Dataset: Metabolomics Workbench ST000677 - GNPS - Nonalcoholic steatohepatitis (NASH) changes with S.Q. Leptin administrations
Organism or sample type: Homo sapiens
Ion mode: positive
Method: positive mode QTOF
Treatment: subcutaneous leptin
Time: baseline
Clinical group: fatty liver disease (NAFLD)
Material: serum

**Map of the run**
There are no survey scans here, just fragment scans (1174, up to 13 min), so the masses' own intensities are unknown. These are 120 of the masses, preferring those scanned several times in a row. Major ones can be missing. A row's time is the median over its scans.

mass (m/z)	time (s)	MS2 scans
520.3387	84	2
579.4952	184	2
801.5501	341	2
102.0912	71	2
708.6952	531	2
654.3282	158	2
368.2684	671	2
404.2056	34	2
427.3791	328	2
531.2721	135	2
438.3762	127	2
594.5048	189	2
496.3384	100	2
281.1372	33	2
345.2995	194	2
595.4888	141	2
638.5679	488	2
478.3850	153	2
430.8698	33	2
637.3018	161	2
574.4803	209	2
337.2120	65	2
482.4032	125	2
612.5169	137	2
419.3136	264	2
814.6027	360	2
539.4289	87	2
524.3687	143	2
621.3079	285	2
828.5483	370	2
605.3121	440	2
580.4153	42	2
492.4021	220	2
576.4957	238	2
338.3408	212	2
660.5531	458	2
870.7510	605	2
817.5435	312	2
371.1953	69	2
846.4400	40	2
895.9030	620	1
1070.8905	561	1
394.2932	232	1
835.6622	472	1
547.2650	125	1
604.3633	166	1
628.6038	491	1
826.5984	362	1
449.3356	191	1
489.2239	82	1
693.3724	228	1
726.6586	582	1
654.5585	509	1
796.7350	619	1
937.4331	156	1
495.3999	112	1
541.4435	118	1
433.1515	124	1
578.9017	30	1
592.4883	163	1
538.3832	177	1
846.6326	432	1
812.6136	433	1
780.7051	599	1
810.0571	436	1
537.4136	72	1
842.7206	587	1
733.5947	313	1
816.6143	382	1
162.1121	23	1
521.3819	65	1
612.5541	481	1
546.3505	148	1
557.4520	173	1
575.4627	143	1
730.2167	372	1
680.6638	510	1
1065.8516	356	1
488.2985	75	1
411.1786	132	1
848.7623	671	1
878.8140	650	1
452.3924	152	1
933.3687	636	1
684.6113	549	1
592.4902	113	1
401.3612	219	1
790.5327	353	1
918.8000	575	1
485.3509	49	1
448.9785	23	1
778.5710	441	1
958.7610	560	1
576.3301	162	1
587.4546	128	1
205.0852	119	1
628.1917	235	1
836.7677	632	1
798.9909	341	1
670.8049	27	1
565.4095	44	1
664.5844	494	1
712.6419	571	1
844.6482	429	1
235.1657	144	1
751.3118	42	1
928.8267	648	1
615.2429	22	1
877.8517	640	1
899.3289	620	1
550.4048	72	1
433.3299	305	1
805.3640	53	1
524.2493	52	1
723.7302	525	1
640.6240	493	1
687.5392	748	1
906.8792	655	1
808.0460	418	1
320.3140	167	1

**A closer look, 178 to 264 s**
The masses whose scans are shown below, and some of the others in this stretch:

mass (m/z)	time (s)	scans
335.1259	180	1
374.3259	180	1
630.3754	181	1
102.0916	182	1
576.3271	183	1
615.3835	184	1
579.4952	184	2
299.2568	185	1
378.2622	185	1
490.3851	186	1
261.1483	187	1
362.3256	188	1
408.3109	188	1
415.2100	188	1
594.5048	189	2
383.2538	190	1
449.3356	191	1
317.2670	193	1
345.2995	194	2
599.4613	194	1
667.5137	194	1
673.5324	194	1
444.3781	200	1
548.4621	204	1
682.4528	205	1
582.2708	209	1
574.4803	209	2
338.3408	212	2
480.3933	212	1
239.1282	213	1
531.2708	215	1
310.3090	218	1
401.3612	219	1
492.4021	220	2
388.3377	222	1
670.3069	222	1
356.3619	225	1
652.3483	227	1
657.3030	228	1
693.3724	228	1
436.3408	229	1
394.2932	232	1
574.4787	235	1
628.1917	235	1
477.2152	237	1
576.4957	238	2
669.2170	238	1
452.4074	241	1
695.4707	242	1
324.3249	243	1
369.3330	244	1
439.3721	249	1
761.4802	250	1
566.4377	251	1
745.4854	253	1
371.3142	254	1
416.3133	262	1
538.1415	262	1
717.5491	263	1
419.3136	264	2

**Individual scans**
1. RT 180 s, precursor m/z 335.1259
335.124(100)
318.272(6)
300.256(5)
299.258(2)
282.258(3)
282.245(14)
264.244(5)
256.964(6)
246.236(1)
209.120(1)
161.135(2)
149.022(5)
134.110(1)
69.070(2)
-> Best ion formula, uncertain: C19H20NaO4+. This ion alone may not settle the call.

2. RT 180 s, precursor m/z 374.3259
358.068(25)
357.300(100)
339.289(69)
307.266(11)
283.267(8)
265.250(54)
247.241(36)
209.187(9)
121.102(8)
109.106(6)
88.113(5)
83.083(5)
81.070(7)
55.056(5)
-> Best ion formula, uncertain: C21H44NO4+. This ion alone may not settle the call.
Fragment ions:
  81.070: C6H9+
  121.102: C9H13+
  247.241: C18H31+
  339.289: C21H39O3+
  357.300: C21H41O4+

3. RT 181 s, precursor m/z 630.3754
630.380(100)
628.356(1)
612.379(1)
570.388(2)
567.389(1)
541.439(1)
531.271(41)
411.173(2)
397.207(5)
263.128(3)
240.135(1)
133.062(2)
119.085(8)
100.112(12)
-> Fragments with one fitting formula: 119.085 C9H11+, 100.112 C6H14N+.

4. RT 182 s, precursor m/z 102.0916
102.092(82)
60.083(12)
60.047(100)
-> Best ion formula, uncertain: C5H12NO+.

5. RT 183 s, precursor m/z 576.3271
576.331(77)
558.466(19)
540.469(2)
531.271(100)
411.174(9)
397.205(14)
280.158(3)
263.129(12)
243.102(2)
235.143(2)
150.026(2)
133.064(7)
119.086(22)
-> Precursor loses C2H7N to 531.271. Fragments with one fitting formula: 119.086 C9H11+.

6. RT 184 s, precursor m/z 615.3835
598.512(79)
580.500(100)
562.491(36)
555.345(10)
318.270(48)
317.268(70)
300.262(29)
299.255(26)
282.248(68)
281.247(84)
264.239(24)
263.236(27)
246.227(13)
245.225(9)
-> The ion is C34H56NaO8+. This ion alone may not settle the call.

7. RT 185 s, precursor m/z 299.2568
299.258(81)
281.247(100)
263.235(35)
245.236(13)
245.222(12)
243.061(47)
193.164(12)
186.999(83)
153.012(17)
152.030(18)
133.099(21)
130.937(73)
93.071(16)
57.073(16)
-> The ion is C18H35O3+. A better scan would help confirm this.

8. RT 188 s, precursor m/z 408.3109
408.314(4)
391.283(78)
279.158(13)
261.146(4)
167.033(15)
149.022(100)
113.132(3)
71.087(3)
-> Likely formula C24H38O4 ([M+NH4]+, ion C24H42NO4+). Class: Benzene and substituted derivatives.
Fragment ions:
  149.022: C8H5O3+
  279.158: C16H23O4+
  391.283: C24H39O4+
  408.314: C24H42NO4+ precursor

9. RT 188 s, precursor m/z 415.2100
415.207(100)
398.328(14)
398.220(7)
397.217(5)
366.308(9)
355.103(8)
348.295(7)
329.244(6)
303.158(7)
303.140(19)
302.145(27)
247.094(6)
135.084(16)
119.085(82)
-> Best ion formula, uncertain: C24H31O6+.

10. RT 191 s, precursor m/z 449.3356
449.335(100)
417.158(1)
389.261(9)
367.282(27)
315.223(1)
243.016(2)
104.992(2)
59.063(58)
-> The ion is C26H45N2O4+. This ion alone may not settle the call.

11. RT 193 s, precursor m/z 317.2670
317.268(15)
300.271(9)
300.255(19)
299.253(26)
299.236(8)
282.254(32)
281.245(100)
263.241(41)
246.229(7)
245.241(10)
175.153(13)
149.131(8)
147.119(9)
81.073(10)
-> The ion is C18H37O4+. A better scan would help confirm this.

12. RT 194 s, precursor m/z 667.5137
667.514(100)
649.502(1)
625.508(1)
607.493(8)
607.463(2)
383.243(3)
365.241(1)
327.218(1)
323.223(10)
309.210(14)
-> Precursor loses C2H4O2 to 607.493. Candidate ion formulas, none certain: C40H67N4O4+ 0.27; C36H73N2NaO5P+ 0.13.

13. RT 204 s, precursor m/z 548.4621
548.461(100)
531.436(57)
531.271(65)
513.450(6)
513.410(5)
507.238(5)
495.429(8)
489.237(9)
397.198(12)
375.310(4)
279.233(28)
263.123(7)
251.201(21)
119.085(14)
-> Precursor loses NH3 to 531.436. Fragments with one fitting formula: 119.085 C9H11+.

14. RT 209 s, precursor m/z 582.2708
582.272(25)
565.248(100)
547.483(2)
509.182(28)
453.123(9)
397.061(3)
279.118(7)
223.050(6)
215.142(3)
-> Best ion formula, uncertain: C29H46NO7P2+.
Fragment ions:
  223.050: C4H17O6P2+
  279.118: C22H15+
  453.123: C21H27O7P2+
  565.248: C29H43O7P2+
  582.272: C29H46NO7P2+ precursor

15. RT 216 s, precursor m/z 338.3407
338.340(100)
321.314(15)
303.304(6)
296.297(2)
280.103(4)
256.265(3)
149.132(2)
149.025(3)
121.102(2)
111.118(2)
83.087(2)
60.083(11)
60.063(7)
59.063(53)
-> The ion is C22H44NO+.

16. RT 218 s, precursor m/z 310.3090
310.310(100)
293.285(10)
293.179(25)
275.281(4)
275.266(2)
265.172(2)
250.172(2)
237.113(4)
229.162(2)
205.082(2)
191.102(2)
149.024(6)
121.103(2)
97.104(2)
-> Best ion formula, uncertain: C20H40NO+.

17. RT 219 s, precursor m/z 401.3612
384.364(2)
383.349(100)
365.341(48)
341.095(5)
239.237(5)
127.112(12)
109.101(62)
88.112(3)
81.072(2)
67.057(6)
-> Best ion formula, uncertain: C24H49O4+. This ion alone may not settle the call.
Fragment ions:
  109.101: C8H13+
  127.112: C8H15O+
  239.237: C16H31O+
  365.341: C24H45O2+

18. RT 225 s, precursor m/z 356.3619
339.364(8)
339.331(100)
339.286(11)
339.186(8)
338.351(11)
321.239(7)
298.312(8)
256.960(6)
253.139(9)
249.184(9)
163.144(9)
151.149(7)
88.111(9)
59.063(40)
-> Fragments with one fitting formula: 151.149 C11H19+, 88.111 C5H14N+.

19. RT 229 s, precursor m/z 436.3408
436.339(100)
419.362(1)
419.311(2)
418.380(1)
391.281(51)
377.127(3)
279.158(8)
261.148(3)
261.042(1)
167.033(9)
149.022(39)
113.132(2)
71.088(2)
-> Best ion formula, uncertain: C26H46NO4+. This spectrum alone may not be enough to confirm it.
Fragment ions:
  149.022: C8H5O3+
  167.033: C8H7O4+
  279.158: C16H23O4+
  436.339: C26H46NO4+ precursor

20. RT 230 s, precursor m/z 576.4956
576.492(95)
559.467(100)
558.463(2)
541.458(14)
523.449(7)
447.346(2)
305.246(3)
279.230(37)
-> Candidate ion formulas, none certain: C34H67NNaO4+ 0.11.

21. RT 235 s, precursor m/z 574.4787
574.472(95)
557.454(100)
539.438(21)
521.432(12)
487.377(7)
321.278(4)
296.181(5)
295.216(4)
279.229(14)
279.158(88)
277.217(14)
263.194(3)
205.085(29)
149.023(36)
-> Precursor loses NH3 to 557.454. Candidate ion formulas, none certain: C34H65NNaO4+ 0.13.

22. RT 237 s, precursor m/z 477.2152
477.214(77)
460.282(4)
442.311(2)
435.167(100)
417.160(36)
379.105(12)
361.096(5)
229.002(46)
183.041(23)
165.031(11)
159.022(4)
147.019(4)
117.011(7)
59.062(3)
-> Best ion formula, uncertain: C22H39O7P2+.
Fragment ions:
  165.031: C5H10O4P+
  229.002: C5H11O6P2+
  361.096: C15H23O6P2+
  379.105: C15H25O7P2+
  417.160: C19H31O6P2+
  435.167: C19H33O7P2+
  477.214: C22H39O7P2+ precursor

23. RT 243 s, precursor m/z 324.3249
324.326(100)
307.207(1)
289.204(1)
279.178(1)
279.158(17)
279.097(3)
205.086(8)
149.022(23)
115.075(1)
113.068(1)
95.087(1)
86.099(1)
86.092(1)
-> Best ion formula, uncertain: C21H42NO+. This ion alone may not settle the call.

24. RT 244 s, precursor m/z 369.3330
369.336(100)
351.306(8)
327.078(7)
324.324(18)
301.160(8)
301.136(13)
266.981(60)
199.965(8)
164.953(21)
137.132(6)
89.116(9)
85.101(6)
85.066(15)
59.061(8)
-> Best ion formula, uncertain: C23H45O3+. This ion alone may not settle the call.

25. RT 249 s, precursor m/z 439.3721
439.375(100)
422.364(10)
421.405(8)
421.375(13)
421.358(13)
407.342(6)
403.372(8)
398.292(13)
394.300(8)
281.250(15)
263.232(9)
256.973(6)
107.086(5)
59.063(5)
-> Fragments with one fitting formula: 107.086 C8H11+.

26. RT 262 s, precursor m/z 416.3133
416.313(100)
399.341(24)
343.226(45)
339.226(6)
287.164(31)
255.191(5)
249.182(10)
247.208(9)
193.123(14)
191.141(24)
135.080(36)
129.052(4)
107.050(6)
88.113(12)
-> Fragments with one fitting formula: 107.050 C7H7O+, 88.113 C5H14N+.

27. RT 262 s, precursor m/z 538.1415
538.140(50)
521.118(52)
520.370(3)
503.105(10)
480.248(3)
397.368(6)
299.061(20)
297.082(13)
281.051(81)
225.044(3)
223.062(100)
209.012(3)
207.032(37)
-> Precursor loses NH3 to 521.118, H2O + NH3 to 503.105.

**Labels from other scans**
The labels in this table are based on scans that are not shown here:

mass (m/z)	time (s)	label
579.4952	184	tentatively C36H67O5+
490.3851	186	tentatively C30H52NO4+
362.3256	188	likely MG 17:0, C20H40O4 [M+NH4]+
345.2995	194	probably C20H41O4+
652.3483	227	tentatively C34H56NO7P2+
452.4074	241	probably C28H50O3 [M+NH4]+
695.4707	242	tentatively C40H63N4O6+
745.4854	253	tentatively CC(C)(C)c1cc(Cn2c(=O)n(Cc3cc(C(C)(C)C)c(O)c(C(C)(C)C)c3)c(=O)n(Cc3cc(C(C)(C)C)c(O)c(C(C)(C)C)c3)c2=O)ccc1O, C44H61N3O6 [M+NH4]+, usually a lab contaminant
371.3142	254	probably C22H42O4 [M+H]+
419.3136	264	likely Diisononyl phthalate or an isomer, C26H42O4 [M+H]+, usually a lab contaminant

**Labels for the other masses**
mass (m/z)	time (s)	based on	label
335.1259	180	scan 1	tentatively C19H20NaO4+
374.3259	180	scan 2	tentatively C21H44NO4+
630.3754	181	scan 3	unknown
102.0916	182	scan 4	tentatively C5H12NO+
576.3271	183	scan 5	unknown
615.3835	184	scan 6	probably C34H56NaO8+
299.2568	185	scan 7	probably C18H35O3+
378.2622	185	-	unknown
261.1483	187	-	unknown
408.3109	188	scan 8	probably C24H38O4 [M+NH4]+
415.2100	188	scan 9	tentatively C24H31O6+
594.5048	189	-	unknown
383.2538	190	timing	probably [M+K]+ of the molecule that gives 362.3256 (likely MG 17:0)
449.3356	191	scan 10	probably C26H45N2O4+
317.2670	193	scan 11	probably C18H37O4+
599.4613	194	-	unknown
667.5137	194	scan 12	unknown
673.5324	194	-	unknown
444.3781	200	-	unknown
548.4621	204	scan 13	unknown
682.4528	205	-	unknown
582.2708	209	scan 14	tentatively C29H46NO7P2+
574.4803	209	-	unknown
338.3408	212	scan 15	probably C22H44NO+
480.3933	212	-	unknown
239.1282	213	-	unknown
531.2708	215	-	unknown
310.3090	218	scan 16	tentatively C20H40NO+
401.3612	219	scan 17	tentatively C24H49O4+
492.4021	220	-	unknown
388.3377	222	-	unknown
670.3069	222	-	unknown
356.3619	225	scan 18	unknown
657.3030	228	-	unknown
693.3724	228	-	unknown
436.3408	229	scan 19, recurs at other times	tentatively C26H46NO4+ (perhaps background, or a peak's tail)
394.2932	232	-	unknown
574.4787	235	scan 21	unknown
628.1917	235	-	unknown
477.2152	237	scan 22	tentatively C22H39O7P2+
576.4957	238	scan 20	unknown
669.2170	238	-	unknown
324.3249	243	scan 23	tentatively C21H42NO+
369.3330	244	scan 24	tentatively C23H45O3+
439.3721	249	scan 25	unknown
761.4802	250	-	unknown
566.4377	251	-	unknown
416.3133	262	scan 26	unknown
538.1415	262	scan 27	unknown
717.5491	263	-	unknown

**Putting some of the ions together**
- At 188 s, 2 masses probably come from one molecule, likely MG 17:0 (C20H40O4): 362.3256 [M+NH4]+ and 383.2538 [M+K]+.